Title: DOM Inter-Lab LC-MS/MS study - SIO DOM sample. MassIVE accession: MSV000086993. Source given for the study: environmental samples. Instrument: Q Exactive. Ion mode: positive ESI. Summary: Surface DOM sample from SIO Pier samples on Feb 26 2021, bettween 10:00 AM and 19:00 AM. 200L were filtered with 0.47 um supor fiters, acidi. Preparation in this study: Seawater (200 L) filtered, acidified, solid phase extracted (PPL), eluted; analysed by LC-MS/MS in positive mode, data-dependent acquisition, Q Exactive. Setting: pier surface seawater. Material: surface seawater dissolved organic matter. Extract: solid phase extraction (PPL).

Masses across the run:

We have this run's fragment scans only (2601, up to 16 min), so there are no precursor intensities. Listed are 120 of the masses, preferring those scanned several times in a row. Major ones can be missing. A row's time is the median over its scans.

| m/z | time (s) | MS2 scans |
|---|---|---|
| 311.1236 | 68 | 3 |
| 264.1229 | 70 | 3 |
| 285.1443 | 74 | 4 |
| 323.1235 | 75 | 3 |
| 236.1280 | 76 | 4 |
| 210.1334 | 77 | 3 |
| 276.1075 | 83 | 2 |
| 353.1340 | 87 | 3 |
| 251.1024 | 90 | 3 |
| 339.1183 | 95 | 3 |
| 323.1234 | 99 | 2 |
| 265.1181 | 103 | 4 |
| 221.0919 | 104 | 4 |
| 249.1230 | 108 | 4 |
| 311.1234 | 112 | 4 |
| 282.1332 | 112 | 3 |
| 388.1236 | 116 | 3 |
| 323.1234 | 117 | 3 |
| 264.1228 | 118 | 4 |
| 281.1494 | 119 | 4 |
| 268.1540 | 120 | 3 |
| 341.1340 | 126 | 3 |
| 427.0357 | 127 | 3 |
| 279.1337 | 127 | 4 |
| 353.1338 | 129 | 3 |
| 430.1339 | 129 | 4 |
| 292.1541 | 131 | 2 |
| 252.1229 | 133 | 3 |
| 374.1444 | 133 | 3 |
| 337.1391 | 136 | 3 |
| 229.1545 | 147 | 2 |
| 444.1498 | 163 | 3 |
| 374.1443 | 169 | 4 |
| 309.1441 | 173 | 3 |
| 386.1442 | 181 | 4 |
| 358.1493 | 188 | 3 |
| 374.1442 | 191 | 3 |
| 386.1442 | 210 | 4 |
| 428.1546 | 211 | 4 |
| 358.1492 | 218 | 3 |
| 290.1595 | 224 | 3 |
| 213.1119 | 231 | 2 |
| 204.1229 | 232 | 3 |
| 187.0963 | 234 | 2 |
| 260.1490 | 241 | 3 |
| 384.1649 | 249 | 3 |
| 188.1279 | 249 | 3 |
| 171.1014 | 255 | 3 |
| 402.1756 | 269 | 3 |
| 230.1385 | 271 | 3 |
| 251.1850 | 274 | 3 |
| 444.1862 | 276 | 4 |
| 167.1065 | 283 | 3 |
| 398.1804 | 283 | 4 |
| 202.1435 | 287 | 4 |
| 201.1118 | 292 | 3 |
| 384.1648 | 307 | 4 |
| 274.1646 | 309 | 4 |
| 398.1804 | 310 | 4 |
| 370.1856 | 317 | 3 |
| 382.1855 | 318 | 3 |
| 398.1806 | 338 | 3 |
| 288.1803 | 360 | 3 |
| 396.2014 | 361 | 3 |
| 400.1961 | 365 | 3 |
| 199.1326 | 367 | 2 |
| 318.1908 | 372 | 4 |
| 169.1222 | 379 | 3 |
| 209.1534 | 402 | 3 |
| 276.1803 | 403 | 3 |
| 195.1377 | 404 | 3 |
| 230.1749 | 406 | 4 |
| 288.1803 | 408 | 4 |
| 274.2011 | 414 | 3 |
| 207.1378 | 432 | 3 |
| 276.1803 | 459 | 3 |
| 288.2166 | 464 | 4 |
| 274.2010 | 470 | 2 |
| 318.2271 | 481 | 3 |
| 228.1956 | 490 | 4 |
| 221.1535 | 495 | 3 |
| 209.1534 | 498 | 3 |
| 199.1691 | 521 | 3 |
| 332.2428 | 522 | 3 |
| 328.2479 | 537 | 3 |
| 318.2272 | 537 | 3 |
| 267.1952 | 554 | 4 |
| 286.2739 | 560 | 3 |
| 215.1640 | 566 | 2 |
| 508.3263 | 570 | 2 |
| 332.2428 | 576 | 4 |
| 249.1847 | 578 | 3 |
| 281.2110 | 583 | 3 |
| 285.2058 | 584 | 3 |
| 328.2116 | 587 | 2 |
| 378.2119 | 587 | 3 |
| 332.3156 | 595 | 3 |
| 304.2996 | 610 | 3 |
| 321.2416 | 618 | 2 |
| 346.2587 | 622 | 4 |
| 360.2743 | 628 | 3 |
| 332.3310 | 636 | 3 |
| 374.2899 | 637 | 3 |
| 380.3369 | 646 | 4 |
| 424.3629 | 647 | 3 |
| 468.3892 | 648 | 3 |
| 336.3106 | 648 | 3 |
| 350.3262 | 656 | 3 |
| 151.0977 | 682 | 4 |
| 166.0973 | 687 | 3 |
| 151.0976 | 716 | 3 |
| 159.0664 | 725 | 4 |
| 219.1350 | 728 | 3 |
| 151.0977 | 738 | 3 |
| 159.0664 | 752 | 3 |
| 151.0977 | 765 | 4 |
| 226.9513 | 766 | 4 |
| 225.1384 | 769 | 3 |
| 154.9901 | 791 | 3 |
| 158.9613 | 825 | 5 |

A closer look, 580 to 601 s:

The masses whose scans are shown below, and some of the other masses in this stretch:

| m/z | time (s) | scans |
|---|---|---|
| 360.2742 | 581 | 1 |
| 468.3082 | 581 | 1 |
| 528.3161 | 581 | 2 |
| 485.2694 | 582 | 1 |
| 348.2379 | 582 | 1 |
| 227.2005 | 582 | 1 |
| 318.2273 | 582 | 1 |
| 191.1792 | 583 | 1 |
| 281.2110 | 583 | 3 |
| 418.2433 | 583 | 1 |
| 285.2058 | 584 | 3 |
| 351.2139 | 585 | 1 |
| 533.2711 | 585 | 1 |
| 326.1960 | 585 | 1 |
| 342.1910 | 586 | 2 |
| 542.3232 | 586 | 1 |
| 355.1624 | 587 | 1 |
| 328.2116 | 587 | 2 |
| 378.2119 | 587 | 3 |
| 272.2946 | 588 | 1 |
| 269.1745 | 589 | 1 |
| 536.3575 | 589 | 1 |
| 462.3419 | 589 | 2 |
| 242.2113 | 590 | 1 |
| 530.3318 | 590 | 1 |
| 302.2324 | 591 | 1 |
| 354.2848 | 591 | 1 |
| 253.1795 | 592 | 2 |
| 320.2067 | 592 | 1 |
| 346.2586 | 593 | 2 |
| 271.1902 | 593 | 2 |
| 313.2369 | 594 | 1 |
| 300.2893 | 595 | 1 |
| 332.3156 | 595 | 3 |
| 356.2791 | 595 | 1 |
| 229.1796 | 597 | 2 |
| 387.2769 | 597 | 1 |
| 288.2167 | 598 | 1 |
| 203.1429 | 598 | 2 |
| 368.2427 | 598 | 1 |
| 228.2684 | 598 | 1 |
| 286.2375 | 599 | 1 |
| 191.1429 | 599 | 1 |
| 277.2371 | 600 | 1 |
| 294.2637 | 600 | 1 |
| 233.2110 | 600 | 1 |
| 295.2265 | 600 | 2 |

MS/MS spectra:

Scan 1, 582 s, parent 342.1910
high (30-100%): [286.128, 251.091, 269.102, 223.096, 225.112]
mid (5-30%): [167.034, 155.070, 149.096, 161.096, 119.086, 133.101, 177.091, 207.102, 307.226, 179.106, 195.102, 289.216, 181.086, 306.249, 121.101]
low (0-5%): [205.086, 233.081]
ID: Composition C17H28NO6+; not identified further. Confidence 0.97.
Peak formulas, by exact mass: 119.086: C9H11+; 133.101: C10H13+; 149.096: C10H13O+; 155.070: C8H11O3+; 161.096: C11H13O+; 167.034: C8H7O4+; 177.091: C11H13O2+; 179.106: C11H15O2+; 181.086: C10H13O3+; 195.102: C11H15O3+; 207.102: C12H15O3+; 223.096: C12H15O4+; 225.112: C12H17O4+; 269.102: C13H17O6+ loss of C4H11N; 286.128: C13H20NO6+ loss of C4H8

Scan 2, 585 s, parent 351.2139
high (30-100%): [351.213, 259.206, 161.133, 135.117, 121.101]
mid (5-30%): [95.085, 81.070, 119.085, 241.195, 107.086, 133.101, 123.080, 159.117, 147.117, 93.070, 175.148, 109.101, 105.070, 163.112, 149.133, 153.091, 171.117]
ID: Ion C18H32NaO5+, likely [M+Na]+ of C18H32O5; structure open. Another ion of the same compound would help confirm this. Confidence 0.86.
Peak formulas, by exact mass: 81.070: C6H9+; 93.070: C7H9+; 95.085: C7H11+; 105.070: C8H9+; 107.086: C8H11+; 109.101: C8H13+; 119.085: C9H11+; 133.101: C10H13+; 135.117: C10H15+; 147.117: C11H15+; 149.133: C11H17+; 153.091: C9H13O2+; 159.117: C12H15+; 161.133: C12H17+; 163.112: C11H15O+; 171.117: C13H15+; 175.148: C13H19+; 259.206: C18H27O+; 351.213: C18H32NaO5+ precursor

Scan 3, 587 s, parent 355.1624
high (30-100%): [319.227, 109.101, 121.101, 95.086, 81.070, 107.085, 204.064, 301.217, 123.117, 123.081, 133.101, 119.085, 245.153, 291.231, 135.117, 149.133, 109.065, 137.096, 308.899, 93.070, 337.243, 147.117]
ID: Composition C18H24N2NaO4+; not identified further. A better scan would help confirm this. Confidence 0.91.
Peak formulas, by exact mass: 81.070: C6H9+; 93.070: C7H9+; 95.086: C7H11+; 107.085: C8H11+; 109.065: C7H9O+; 109.101: C8H13+; 119.085: C9H11+; 123.117: C9H15+; 133.101: C10H13+; 135.117: C10H15+; 137.096: C9H13O+; 147.117: C11H15+; 149.133: C11H17+; 204.064: C9H11NNaO3+; 245.153: C16H21O2+

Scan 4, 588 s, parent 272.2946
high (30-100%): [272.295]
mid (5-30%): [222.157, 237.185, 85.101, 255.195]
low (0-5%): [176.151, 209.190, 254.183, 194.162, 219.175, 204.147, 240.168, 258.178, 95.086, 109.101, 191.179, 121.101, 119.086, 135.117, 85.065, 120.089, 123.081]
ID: By mass alone: 85.101 C6H13+. Formula: undetermined. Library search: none.

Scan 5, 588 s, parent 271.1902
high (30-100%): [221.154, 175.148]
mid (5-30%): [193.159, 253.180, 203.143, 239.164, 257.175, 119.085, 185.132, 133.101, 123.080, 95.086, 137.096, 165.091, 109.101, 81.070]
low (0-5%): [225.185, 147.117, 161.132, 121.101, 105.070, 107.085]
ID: A weak lead: FA 14:2;O2 methyl ester, C15H26O4, [M+H]+. Confidence 0.53.
Peak formulas, by exact mass: 81.070: C6H9+; 95.086: C7H11+; 109.101: C8H13+; 119.085: C9H11+; 133.101: C10H13+; 137.096: C9H13O+; 147.117: C11H15+; 161.132: C12H17+; 175.148: C13H19+; 185.132: C14H17+; 193.159: C13H21O+ loss of C2H6O3; 203.143: C14H19O+; 221.154: C14H21O2+; 225.185: C14H25O2+ loss of CH2O2; 239.164: C14H23O3+ loss of CH4O; 253.180: C15H25O3+ loss of H2O; 257.175: C14H25O4+ loss of CH2

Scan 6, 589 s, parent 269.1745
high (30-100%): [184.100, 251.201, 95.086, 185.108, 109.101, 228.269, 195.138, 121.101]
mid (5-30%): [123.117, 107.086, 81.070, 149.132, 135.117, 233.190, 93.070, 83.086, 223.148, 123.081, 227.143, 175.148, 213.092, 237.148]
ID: Tentative composition C15H25O4+. Confidence 0.88.
Peak formulas, by exact mass: 81.070: C6H9+; 83.086: C6H11+; 93.070: C7H9+; 95.086: C7H11+; 107.086: C8H11+; 109.101: C8H13+; 123.117: C9H15+; 135.117: C10H15+; 149.132: C11H17+; 175.148: C13H19+ loss of C2H6O4; 195.138: C12H19O2+ loss of C3H6O2; 237.148: C14H21O3+ loss of CH4O

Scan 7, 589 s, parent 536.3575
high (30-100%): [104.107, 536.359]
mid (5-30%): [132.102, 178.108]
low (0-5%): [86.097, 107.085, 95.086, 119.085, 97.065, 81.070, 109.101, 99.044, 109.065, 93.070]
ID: Tentative composition C30H50NO7+. The call may need more than this one scan. Confidence 0.71.
Peak formulas, by exact mass: 86.097: C5H12N+; 104.107: C5H14NO+; 132.102: C6H14NO2+; 178.108: C7H16NO4+; 536.359: C30H50NO7+ precursor

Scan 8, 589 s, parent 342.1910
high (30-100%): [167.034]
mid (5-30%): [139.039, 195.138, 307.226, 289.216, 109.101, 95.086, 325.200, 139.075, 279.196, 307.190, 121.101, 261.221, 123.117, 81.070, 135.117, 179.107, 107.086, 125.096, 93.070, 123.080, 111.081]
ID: Tentative composition C17H28NO6+. Confidence 0.81.
Peak formulas, by exact mass: 81.070: C6H9+; 93.070: C7H9+; 95.086: C7H11+; 107.086: C8H11+; 109.101: C8H13+; 111.081: C7H11O+; 123.117: C9H15+; 125.096: C8H13O+; 135.117: C10H15+; 139.039: C7H7O3+; 139.075: C8H11O2+; 167.034: C8H7O4+; 179.107: C11H15O2+; 195.138: C12H19O2+

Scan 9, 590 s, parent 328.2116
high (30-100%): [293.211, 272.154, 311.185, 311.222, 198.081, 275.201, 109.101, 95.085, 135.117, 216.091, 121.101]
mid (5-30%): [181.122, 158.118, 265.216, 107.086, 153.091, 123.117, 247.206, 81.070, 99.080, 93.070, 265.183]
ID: Precursor loses NH3 to 311.185. By mass alone: 158.118 C8H16NO2+, 153.091 C9H13O2+, 135.117 C10H15+, 123.117 C9H15+, 109.101 C8H13+, 107.086 C8H11+, 99.080 C6H11O+, 95.085 C7H11+, 93.070 C7H9+, 81.070 C6H9+. Formula: undetermined. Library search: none.

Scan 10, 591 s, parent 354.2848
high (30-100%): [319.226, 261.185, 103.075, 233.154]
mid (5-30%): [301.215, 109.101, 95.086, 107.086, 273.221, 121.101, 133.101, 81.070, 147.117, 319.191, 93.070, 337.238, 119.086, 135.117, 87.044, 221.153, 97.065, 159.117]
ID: Tentative composition C17H40NO6+. The call may need more than this one scan. Some main peaks are unassigned, so the spectrum may be mixed.

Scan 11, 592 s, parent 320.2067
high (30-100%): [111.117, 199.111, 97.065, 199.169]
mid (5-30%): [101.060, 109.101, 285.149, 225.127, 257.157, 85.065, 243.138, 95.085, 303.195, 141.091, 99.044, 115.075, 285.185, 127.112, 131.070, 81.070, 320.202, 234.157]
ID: Tentative composition C15H30NO6+. The call may need more than this one scan. Confidence 0.68.
Peak formulas, by exact mass: 81.070: C6H9+; 85.065: C5H9O+; 95.085: C7H11+; 97.065: C6H9O+; 99.044: C5H7O2+; 101.060: C5H9O2+; 109.101: C8H13+; 111.117: C8H15+; 115.075: C6H11O2+; 127.112: C8H15O+; 131.070: C6H11O3+; 141.091: C8H13O2+; 199.169: C12H23O2+

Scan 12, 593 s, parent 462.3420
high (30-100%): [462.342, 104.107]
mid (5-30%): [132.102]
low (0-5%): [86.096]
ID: [M+H]+ of C24H47NO7; a weak lead is LDGCC 14:0, CCCCCCCCCCCCCC(=O)OCC(O)COC(OCC[N+](C)(C)C)C(=O)[O-] or something close to it. Confidence 0.63.
Peak formulas, by exact mass: 104.107: C5H14NO+; 132.102: C6H14NO2+; 462.342: C24H48NO7+ precursor

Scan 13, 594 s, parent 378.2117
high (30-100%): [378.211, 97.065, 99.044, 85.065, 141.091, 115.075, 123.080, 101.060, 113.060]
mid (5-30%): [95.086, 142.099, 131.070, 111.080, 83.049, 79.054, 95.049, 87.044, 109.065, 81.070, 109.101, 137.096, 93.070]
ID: Composition C17H32NO8+; not identified further. A better scan would help confirm this. Confidence 0.93.
Peak formulas, by exact mass: 79.054: C6H7+; 81.070: C6H9+; 83.049: C5H7O+; 85.065: C5H9O+; 87.044: C4H7O2+; 93.070: C7H9+; 95.049: C6H7O+; 95.086: C7H11+; 97.065: C6H9O+; 99.044: C5H7O2+; 101.060: C5H9O2+; 109.065: C7H9O+; 109.101: C8H13+; 111.080: C7H11O+; 113.060: C6H9O2+; 115.075: C6H11O2+; 131.070: C6H11O3+; 137.096: C9H13O+; 141.091: C8H13O2+; 378.211: C17H32NO8+ precursor
Structure candidates for C17H28O8 [M+NH4]+, most likely first: C(OCC(COCC1CO1)(COCC1CO1)COCC1CO1)C1CO1 (0.20); none of these (0.80)

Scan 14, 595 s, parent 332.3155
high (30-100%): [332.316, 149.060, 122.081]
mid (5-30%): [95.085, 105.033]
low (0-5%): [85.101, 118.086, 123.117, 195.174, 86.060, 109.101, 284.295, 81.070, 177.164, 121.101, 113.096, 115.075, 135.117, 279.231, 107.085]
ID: Tentative composition C19H42NO3+. A better scan would help confirm this.

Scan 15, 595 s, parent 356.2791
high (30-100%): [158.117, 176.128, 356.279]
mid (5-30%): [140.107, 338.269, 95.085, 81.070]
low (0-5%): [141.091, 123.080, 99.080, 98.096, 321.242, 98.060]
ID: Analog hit: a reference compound | CC(C)CC1NC(=O)CCCCCCCC(C)OC(=O)CC1O | [M+H]+ | delta +28.0313 | +C2H4. Ion C20H38NO4+, neutral C20H37NO4. The link is tentative.
Peak formulas, by exact mass: 140.107: C8H14NO+; 158.117: C8H16NO2+; 176.128: C8H18NO3+; 338.269: C20H36NO3+ loss of H2O; 356.279: C20H38NO4+ precursor

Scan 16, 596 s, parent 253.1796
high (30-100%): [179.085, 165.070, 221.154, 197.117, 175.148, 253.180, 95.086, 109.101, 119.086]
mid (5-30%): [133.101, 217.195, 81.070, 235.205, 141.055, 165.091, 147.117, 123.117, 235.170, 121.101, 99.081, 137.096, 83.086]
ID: Ion C15H25O3+, likely [M+H]+ of C15H24O3; structure open. Confidence 0.91.
Peak formulas, by exact mass: 81.070: C6H9+; 83.086: C6H11+; 95.086: C7H11+; 99.081: C6H11O+; 109.101: C8H13+; 119.086: C9H11+; 123.117: C9H15+; 133.101: C10H13+; 137.096: C9H13O+; 141.055: C7H9O3+; 147.117: C11H15+; 165.091: C10H13O2+ loss of C5H12O; 175.148: C13H19+ loss of C2H6O3; 197.117: C11H17O3+ loss of C4H8; 221.154: C14H21O2+ loss of CH4O; 235.170: C15H23O2+ loss of H2O; 253.180: C15H25O3+ precursor

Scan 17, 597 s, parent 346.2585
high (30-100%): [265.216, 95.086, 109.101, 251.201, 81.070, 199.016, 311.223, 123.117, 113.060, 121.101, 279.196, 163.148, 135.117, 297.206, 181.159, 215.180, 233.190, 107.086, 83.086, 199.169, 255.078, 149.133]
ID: Ion C18H36NO5+, likely [M+NH4]+ of C18H32O5; structure open. Confidence 0.83.
Peak formulas, by exact mass: 81.070: C6H9+; 83.086: C6H11+; 95.086: C7H11+; 107.086: C8H11+; 109.101: C8H13+; 113.060: C6H9O2+; 123.117: C9H15+; 135.117: C10H15+; 149.133: C11H17+; 163.148: C12H19+; 181.159: C12H21O+; 199.169: C12H23O2+; 215.180: C16H23+; 233.190: C16H25O+; 251.201: C16H27O2+; 265.216: C17H29O2+; 279.196: C17H27O3+; 297.206: C17H29O4+

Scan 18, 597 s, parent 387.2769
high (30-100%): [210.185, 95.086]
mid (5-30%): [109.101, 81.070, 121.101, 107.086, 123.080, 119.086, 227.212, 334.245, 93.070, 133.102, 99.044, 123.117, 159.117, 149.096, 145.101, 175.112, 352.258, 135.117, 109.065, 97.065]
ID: By mass alone: 159.117 C12H15+, 149.096 C10H13O+, 145.101 C11H13+, 135.117 C10H15+, 123.117 C9H15+, 119.086 C9H11+, 109.101 C8H13+, 109.065 C7H9O+, 107.086 C8H11+, 99.044 C5H7O2+, 97.065 C6H9O+, 95.086 C7H11+, 93.070 C7H9+, 81.070 C6H9+. Formula: undetermined. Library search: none.

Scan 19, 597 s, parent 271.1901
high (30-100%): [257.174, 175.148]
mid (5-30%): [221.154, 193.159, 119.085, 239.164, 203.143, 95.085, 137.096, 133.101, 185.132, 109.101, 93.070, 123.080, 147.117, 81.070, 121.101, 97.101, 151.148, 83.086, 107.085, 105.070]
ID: A weak lead: FA 14:2;O2 methyl ester, C15H26O4, [M+H]+. Confidence 0.55.
Peak formulas, by exact mass: 81.070: C6H9+; 83.086: C6H11+; 93.070: C7H9+; 95.085: C7H11+; 97.101: C7H13+; 105.070: C8H9+; 107.085: C8H11+; 109.101: C8H13+; 119.085: C9H11+; 133.101: C10H13+; 137.096: C9H13O+; 147.117: C11H15+; 151.148: C11H19+; 175.148: C13H19+; 185.132: C14H17+; 193.159: C13H21O+ loss of C2H6O3; 203.143: C14H19O+; 221.154: C14H21O2+; 239.164: C14H23O3+ loss of CH4O; 257.174: C14H25O4+ loss of CH2

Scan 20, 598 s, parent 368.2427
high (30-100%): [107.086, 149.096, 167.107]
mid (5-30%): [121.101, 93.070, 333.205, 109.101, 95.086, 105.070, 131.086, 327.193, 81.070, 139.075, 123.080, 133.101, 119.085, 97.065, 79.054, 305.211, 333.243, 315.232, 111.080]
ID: Ion C20H34NO5+, likely [M+NH4]+ of C20H30O5; structure open. Confidence 0.97.
Peak formulas, by exact mass: 79.054: C6H7+; 81.070: C6H9+; 93.070: C7H9+; 95.086: C7H11+; 97.065: C6H9O+; 105.070: C8H9+; 107.086: C8H11+; 109.101: C8H13+; 111.080: C7H11O+; 119.085: C9H11+; 131.086: C10H11+; 133.101: C10H13+; 139.075: C8H11O2+; 149.096: C10H13O+; 167.107: C10H15O2+; 305.211: C19H29O3+ loss of CH5NO2; 333.205: C20H29O4+ loss of H2O + NH3

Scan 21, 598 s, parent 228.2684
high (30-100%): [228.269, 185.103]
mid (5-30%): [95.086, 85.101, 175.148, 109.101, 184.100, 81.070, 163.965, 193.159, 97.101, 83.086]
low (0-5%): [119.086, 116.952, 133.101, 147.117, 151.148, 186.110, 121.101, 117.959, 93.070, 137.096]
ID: Tentative composition C15H34N+.

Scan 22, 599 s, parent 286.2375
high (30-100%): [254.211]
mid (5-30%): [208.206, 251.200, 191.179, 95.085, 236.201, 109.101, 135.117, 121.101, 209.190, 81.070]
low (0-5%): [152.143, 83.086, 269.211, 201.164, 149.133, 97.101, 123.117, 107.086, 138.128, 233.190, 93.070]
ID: Composition C16H32NO3+; not identified further. Confidence 1.00.
Peak formulas, by exact mass: 81.070: C6H9+; 95.085: C7H11+; 109.101: C8H13+; 135.117: C10H15+; 152.143: C10H18N+; 191.179: C14H23+; 208.206: C14H26N+ loss of C2H6O3; 209.190: C14H25O+ loss of C2H7NO2; 236.201: C15H26NO+; 251.200: C16H27O2+ loss of H2O + NH3; 254.211: C15H28NO2+ loss of CH4O

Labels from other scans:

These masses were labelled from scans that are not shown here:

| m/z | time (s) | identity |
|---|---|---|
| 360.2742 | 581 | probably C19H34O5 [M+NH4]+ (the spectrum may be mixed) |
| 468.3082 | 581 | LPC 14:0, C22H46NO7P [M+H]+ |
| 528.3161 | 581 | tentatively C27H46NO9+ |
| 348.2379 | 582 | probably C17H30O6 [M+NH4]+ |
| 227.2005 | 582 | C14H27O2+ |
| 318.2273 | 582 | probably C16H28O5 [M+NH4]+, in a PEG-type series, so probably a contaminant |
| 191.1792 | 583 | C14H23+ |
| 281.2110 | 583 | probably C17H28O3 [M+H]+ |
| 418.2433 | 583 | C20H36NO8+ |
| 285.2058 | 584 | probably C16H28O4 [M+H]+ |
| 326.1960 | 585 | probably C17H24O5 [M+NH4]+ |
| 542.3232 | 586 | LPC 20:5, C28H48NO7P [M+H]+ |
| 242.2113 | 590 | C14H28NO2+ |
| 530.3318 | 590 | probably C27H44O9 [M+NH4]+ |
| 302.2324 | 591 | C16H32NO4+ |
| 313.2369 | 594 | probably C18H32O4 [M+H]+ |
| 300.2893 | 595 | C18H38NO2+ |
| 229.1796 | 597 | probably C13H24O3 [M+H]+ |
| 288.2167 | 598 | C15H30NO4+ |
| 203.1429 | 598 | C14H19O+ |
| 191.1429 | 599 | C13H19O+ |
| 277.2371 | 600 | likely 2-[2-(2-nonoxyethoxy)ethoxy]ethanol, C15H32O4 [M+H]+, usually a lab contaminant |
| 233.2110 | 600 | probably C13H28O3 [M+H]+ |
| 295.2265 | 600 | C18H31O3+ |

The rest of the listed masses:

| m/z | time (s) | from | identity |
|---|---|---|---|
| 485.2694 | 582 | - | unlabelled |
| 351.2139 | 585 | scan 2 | probably C18H32O5 [M+Na]+ |
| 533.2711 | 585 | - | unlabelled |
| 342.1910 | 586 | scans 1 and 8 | C17H28NO6+ |
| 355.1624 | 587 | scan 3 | probably C18H24N2NaO4+ |
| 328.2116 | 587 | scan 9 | unlabelled |
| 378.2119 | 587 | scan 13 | probably C17H32NO8+ |
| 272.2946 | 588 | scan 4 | unlabelled |
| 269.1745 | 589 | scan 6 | tentatively C15H25O4+ |
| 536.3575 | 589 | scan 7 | tentatively C30H50NO7+ |
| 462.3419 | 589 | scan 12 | tentatively LDGCC 14:0 or an isomer, C24H47NO7 [M+H]+ |
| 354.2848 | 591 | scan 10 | tentatively C17H40NO6+ (the spectrum may be mixed) |
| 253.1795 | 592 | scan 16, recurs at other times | probably C15H24O3 [M+H]+ (perhaps background, or a peak's tail) |
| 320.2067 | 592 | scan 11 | tentatively C15H30NO6+ |
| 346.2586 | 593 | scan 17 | probably C18H32O5 [M+NH4]+ |
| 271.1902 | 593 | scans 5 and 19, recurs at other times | tentatively FA 14:2;O2 methyl ester, C15H26O4 [M+H]+ (perhaps background, or a peak's tail) |
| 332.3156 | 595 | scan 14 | tentatively C19H42NO3+ |
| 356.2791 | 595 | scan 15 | probably C20H37NO4 [M+H]+ |
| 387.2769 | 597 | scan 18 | unlabelled |
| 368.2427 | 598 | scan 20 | probably C20H30O5 [M+NH4]+ |
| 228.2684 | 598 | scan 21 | tentatively C15H34N+ |
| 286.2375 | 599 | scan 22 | C16H32NO3+ |
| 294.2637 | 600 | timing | probably [M+NH4]+ of the molecule that gives 277.2371 (likely 2-[2-(2-nonoxyethoxy)ethoxy]ethanol), usually a lab contaminant |

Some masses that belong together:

- At 600 s, 2 masses probably come from one molecule, likely 2-[2-(2-nonoxyethoxy)ethoxy]ethanol (C15H32O4), usually a lab contaminant: 277.2371 [M+H]+ and 294.2637 [M+NH4]+.